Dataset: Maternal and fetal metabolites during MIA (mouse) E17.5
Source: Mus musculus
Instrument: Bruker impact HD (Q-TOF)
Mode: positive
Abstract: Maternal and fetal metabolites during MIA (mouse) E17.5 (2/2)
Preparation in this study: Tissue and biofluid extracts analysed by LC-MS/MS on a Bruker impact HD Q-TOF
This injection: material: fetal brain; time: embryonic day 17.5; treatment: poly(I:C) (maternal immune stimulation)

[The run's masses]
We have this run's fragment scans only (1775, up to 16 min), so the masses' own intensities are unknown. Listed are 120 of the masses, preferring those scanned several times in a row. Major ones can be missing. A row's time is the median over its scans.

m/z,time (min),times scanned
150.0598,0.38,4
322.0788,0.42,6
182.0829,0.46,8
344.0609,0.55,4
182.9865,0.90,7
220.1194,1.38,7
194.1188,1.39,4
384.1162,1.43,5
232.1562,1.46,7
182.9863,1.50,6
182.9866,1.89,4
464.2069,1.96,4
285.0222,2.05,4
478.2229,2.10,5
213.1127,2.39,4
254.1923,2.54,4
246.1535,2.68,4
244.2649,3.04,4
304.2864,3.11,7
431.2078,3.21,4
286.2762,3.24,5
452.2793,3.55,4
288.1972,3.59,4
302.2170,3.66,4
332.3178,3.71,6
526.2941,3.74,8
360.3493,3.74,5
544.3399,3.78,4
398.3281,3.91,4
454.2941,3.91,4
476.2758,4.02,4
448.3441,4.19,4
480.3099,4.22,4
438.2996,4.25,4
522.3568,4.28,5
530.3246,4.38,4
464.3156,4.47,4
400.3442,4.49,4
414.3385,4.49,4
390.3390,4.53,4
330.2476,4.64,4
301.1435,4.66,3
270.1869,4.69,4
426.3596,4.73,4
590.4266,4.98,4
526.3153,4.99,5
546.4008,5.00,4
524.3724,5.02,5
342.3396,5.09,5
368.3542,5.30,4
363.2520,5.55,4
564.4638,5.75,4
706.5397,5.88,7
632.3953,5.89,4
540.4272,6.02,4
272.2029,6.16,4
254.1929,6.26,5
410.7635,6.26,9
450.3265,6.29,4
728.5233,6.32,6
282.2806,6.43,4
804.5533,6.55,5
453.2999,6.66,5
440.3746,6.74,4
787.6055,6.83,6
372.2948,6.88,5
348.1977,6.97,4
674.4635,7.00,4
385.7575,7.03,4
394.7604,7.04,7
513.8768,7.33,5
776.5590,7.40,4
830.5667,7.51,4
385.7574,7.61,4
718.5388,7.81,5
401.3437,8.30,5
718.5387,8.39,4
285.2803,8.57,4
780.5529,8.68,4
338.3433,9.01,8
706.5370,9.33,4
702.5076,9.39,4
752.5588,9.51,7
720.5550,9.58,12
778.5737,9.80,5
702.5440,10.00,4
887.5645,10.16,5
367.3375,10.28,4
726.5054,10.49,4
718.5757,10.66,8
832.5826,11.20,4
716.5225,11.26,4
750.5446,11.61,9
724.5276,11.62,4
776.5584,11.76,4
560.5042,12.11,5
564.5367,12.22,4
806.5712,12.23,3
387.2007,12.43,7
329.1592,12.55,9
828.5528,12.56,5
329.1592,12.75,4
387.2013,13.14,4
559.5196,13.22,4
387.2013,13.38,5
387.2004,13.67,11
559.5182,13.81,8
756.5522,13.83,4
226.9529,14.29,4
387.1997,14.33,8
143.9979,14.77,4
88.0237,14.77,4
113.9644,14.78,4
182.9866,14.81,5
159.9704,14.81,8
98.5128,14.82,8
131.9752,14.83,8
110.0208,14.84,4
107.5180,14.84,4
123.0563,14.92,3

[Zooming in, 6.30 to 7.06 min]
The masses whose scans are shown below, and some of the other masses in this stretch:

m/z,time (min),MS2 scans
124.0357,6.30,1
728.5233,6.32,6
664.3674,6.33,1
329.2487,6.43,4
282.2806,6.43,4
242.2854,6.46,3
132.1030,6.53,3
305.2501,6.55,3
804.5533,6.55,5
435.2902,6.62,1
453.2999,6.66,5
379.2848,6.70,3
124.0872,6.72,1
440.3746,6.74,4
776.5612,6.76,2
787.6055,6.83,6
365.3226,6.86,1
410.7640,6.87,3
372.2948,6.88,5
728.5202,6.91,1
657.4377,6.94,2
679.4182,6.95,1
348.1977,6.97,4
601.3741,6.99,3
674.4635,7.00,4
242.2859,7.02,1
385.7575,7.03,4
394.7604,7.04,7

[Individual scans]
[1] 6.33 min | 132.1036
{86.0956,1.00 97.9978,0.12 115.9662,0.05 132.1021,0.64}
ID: C6H14NO2+; most likely C6H13NO2 as [M+H]+. No structure assigned. Class: Carboxylic acids and derivatives.
Candidates for C6H13NO2 [M+H]+, with the chance of each: Isoleucine, CCC(C)C(N)C(=O)O, p=0.27 | Leucine, CC(C)CC(N)C(=O)O, p=0.04 | not listed, p=0.69

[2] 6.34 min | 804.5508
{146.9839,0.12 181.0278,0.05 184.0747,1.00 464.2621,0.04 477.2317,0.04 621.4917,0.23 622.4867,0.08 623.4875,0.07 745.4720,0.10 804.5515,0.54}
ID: Likely the lipid PC 38:7 (C46H78NO8P, [M+H]+).

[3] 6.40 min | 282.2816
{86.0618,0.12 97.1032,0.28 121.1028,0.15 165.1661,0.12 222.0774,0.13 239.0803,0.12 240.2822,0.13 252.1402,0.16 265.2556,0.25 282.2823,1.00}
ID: Mass differences fit NH3 to 265.2556. Ion formula probably C18H36NO+.

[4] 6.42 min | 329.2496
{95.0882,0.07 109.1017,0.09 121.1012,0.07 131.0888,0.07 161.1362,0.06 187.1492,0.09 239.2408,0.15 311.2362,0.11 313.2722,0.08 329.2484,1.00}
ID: Ion formula probably C22H33O2+.

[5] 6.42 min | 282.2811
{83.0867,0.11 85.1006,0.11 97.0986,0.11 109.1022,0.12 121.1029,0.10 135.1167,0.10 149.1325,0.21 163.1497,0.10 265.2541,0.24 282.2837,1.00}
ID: Mass differences fit NH3 to 265.2541. Ion formula C18H36NO+; adduct and structure open.

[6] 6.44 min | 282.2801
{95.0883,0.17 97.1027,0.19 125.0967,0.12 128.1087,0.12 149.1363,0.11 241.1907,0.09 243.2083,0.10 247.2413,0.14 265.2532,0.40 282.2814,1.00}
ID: Mass differences fit NH3 to 265.2532, H2O + NH3 to 247.2413. C18H36NO+; most likely C18H35NO as [M+H]+. No structure assigned.

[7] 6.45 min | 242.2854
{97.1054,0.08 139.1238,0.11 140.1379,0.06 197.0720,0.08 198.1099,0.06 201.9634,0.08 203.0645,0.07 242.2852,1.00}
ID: Ion formula probably C16H36N+.

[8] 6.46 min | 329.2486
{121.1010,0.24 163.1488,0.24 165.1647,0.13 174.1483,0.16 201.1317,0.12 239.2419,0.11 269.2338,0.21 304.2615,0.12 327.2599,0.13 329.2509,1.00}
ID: Ion formula probably C22H33O2+.

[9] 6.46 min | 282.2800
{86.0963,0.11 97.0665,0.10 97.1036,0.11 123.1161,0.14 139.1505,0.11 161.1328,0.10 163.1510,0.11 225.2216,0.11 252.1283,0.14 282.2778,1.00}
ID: C18H36NO+; most likely C18H35NO as [M+H]+. No structure assigned. Class: Fatty Acyls. This scan alone may not settle the call.

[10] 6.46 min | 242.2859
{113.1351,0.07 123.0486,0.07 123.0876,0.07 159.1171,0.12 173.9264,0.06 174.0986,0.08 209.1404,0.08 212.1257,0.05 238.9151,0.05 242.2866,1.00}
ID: Ion formula probably C16H36N+. This scan alone may not settle the call.

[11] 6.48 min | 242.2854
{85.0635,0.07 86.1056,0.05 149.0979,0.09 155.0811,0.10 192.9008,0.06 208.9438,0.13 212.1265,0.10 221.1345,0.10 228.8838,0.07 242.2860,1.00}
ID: Ion formula probably C16H36N+. This scan alone may not settle the call.

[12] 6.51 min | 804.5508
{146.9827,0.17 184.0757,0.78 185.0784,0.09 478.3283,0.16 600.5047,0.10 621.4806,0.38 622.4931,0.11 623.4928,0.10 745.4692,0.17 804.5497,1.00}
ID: Likely the lipid PC 38:7 (C46H78NO8P, [M+H]+).

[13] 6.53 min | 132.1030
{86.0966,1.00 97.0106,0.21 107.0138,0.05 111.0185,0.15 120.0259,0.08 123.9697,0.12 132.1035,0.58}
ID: Mass differences fit CH2O2 to 86.0966. C6H14NO2+; most likely C6H13NO2 as [M+H]+. No structure assigned. Class: Carboxylic acids and derivatives. This scan alone may not settle the call.
Candidates for C6H13NO2 [M+H]+, with the chance of each: Leucine, CC(C)CC(N)C(=O)O, p=0.31 | Isoleucine, CCC(C)C(N)C(=O)O, p=0.03 | not listed, p=0.66

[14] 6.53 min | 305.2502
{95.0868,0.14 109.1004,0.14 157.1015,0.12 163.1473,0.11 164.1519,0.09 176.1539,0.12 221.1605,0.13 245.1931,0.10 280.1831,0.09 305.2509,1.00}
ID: Ion formula probably C20H33O2+.

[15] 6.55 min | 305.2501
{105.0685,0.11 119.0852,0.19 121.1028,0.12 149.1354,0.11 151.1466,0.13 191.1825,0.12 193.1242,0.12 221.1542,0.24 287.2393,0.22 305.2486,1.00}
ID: Mass differences fit H2O to 287.2393. Ion formula C20H33O2+; adduct and structure open.

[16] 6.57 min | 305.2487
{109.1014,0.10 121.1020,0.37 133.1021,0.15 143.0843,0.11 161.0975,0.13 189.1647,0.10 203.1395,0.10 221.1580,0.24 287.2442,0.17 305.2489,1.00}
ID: Ion formula C20H33O2+; adduct and structure open.

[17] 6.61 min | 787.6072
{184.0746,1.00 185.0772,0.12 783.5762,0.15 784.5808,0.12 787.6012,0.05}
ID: Ion formula probably C44H85NO8P+. What was isolated is the M+1 isotope of that ion.

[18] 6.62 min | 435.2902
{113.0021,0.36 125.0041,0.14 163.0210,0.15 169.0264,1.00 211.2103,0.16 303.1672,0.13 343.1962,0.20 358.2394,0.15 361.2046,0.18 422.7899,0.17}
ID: Ion formula probably C22H44O6P+. Another ion of the same compound would help confirm this.

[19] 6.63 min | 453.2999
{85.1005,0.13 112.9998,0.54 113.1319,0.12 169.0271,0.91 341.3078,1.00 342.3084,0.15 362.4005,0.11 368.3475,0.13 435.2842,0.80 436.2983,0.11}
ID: Tentatively CCCCCCCCCCCCCCCCCC(=O)OCC(O)COP(=O)(O)OC or a related isomer (C22H45O7P, [M+H]+). This scan alone may not settle the call.

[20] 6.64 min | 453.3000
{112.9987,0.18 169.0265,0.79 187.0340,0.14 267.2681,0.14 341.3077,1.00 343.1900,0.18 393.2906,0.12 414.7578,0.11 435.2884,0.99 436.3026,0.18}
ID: Mass differences fit H2O to 435.2884. Likely CCCCCCCCCCCCCCCCCC(=O)OCC(O)COP(=O)(O)OC or a close isomer (C22H45O7P, [M+H]+).

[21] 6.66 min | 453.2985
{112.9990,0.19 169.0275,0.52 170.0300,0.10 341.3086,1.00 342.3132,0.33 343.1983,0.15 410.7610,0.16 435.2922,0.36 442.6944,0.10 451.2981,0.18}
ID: Likely CCCCCCCCCCCCCCCCCC(=O)OCC(O)COP(=O)(O)OC or a close isomer (C22H45O7P, [M+H]+). Class: Glycerophospholipids.

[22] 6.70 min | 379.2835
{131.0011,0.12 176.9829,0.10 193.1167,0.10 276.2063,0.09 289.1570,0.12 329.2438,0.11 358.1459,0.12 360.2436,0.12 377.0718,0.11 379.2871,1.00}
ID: Ion formula probably C21H40NaO4+. Another ion of the same compound would help confirm this.

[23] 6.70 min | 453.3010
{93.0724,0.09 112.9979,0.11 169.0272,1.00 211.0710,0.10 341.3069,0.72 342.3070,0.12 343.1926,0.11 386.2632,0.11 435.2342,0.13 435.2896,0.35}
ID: Mass differences fit H2O to 435.2896. Likely CCCCCCCCCCCCCCCCCC(=O)OCC(O)COP(=O)(O)OC or a close isomer (C22H45O7P, [M+H]+). Class: Glycerophospholipids.

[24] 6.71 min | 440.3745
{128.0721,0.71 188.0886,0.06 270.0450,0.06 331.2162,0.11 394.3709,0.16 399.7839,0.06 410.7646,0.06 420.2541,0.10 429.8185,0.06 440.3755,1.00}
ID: Mass differences fit CH2O2 to 394.3709. Ion formula probably C26H50NO4+.

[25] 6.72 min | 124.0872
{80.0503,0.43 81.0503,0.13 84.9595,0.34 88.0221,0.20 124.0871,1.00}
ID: C6H10N3+; most likely C6H9N3 as [M+H]+. No structure assigned.

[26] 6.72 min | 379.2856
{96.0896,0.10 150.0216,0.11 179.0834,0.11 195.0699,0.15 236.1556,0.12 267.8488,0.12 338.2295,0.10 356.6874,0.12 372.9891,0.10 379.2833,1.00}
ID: Ion formula C21H40NaO4+; adduct and structure open. Another ion of the same compound would help confirm this.

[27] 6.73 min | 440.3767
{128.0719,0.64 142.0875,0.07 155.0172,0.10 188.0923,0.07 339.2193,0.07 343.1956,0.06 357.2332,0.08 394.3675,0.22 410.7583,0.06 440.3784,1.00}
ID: Ion formula probably C26H50NO4+.

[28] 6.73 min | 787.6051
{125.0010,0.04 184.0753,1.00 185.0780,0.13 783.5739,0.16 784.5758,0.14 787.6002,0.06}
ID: Ion formula probably C44H85NO8P+. Class: Glycerophospholipids. What was isolated is the M+1 isotope of that ion.

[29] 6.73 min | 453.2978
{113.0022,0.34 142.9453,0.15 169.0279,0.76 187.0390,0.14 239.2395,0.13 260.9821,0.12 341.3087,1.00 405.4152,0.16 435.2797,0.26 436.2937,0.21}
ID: Likely CCCCCCCCCCCCCCCCCC(=O)OCC(O)COP(=O)(O)OC or a close isomer (C22H45O7P, [M+H]+). Class: Glycerophospholipids.

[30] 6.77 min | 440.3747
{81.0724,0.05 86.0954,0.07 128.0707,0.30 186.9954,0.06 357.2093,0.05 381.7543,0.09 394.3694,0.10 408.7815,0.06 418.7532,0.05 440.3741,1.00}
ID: Mass differences fit CH2O2 to 394.3694. Small ions: 86.0954 C5H12N+. Tentative formulas, best first: C26H50NO4+ 0.11.

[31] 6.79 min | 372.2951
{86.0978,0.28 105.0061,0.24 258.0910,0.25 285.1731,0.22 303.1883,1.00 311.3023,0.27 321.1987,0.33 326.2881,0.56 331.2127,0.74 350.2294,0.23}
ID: Mass differences fit CH2O2 to 326.2881. Small ions: 86.0978 C5H12N+.

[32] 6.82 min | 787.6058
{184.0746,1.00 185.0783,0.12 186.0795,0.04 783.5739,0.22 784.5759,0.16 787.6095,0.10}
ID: Ion formula probably C44H85NO8P+. What was isolated is the M+1 isotope of that ion.

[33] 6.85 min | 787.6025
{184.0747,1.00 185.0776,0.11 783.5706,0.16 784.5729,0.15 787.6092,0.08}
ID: Ion formula probably C44H85NO8P+. What was isolated is the M+1 isotope of that ion.

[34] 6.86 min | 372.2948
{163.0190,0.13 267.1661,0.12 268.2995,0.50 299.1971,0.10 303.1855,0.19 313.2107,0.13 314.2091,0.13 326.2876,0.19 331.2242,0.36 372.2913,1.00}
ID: Mass differences fit CH2O2 to 326.2876. Ion formula probably C21H42NO2S+. This scan alone may not settle the call.

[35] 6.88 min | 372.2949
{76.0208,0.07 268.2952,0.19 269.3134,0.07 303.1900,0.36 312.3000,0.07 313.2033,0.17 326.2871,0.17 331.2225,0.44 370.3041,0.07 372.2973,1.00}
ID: Mass differences fit CH2O2 to 326.2871. Ion formula probably C21H42NO2S+. This scan alone may not settle the call.

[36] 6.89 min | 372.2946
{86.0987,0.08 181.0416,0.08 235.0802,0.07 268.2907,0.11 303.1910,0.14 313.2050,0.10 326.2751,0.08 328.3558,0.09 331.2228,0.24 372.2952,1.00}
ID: Ion formula probably C21H42NO2S+. This scan alone may not settle the call.

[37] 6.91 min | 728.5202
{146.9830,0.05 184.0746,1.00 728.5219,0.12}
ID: [M+H]+ of PC 32:3, C40H74NO8P.

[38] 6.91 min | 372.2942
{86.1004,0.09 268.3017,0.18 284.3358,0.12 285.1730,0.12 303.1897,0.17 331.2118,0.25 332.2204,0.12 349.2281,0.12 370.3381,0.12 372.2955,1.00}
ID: Ion formula probably C21H42NO2S+. This scan alone may not settle the call.

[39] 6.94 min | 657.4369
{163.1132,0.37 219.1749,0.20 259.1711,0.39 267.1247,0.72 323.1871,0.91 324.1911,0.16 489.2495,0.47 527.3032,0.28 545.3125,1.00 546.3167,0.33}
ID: Tentatively CC(C)(C)c1cc(CCC(=O)OCC(CO)(CO)COC(=O)CCc2cc(C(C)(C)C)c(O)c(C(C)(C)C)c2)cc(C(C)(C)C)c1O or a related isomer (C39H60O8, [M+H]+). Class: Benzene and substituted derivatives.
Candidates for C39H60O8 [M+H]+, with the chance of each: CC(C)(C)c1cc(CCC(=O)OCC(CO)(CO)COC(=O)CCc2cc(C(C)(C)C)c(O)c(C(C)(C)C)c2)cc(C(C)(C)C)c1O, p=0.36 | CC(C)(C)c1cc(CCC(=O)OCC(C)(COC(=O)CCc2cc(C(C)(C)C)c(O)c(C(C)(C)C)c2)C(O)O)cc(C(C)(C)C)c1O, p=0.04 | not listed, p=0.60

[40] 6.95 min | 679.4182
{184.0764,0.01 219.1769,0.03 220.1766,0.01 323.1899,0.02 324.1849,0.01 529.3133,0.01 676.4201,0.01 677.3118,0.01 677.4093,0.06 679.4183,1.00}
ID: Comes out with scan 39, and together they fit one molecule, C39H60O8, as [M+H]+ there and [M+Na]+ here. That would make the ion C39H60NaO8+.

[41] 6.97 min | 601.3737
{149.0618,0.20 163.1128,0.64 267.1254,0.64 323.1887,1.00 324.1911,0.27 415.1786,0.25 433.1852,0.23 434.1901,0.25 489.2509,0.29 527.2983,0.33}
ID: Ion formula probably C35H53O8+.
Candidates for C35H52O8 [M+H]+, with the chance of each: CC(C)(C)c1cc(CCC(=O)OCC(CO)(CO)COC(=O)CCc2cc(C(C)(C)C)c(O)c(C(C)(C)C)c2)ccc1O (in silico), p=0.13 | not listed, p=0.87

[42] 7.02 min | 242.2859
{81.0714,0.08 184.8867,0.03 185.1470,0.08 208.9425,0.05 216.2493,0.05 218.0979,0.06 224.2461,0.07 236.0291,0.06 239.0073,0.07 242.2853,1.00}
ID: Ion formula probably C16H36N+. This scan alone may not settle the call.

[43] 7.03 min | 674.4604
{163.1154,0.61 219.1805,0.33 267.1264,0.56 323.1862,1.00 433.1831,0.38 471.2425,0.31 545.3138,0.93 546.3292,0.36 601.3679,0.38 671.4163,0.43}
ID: Appears at about the same time as scan 39, and together they fit one molecule, C39H60O8, as [M+H]+ there and [M+NH4]+ here. So this ion is probably C39H64NO8+.

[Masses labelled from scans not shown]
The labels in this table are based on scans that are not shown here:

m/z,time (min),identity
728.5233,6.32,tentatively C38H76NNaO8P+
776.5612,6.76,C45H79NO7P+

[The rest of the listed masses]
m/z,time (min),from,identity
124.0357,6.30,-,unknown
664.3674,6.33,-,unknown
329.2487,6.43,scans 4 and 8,tentatively C22H33O2+
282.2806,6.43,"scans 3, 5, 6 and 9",probably C18H35NO [M+H]+
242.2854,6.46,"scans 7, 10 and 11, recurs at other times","tentatively C16H36N+ (perhaps background, or a peak's tail)"
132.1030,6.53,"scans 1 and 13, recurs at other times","probably C6H13NO2 [M+H]+ (perhaps background, or a peak's tail)"
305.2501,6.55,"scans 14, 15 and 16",tentatively C20H33O2+
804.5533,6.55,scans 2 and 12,"likely PC 38:7, C46H78NO8P [M+H]+"
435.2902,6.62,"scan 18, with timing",probably [M+H-H2O]+ of the molecule that gives 453.2999 (likely CCCCCCCCCCCCCCCCCC(=O)OCC(O)COP(=O)(O)OC or an isomer)
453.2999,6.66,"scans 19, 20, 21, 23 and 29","likely CCCCCCCCCCCCCCCCCC(=O)OCC(O)COP(=O)(O)OC or an isomer, C22H45O7P [M+H]+"
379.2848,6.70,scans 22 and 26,tentatively C21H40NaO4+
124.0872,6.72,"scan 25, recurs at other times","probably C6H9N3 [M+H]+ (perhaps background, or a peak's tail)"
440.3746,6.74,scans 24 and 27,tentatively C26H50NO4+
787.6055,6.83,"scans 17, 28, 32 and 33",perhaps an isotope peak of C44H85NO8P+
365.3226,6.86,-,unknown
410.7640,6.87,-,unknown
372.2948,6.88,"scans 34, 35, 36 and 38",tentatively C21H42NO2S+
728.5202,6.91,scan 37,"PC 32:3, C40H74NO8P [M+H]+"
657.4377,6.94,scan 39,"tentatively CC(C)(C)c1cc(CCC(=O)OCC(CO)(CO)COC(=O)CCc2cc(C(C)(C)C)c(O)c(C(C)(C)C)c2)cc(C(C)(C)C)c1O or an isomer, C39H60O8 [M+H]+, usually a lab contaminant"
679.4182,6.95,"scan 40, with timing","probably [M+Na]+ of the molecule that gives 657.4377 (C39H60O8), usually a lab contaminant"
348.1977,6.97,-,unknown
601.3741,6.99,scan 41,tentatively C35H53O8+
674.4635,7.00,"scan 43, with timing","probably [M+NH4]+ of the molecule that gives 657.4377 (C39H60O8), usually a lab contaminant"
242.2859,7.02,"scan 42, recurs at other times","tentatively C16H36N+ (perhaps background, or a peak's tail)"
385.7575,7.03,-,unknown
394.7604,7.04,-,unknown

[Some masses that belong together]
- At 6.66 min, 2 masses probably come from one molecule, likely CCCCCCCCCCCCCCCCCC(=O)OCC(O)COP(=O)(O)OC or an isomer (C22H45O7P): 453.2999 [M+H]+ and 435.2902 [M+H-H2O]+.
- At 6.94 min, 3 masses probably come from one molecule, tentatively CC(C)(C)c1cc(CCC(=O)OCC(CO)(CO)COC(=O)CCc2cc(C(C)(C)C)c(O)c(C(C)(C)C)c2)cc(C(C)(C)C)c1O or an isomer (C39H60O8), usually a lab contaminant: 657.4377 [M+H]+, 679.4182 [M+Na]+ and 674.4635 [M+NH4]+.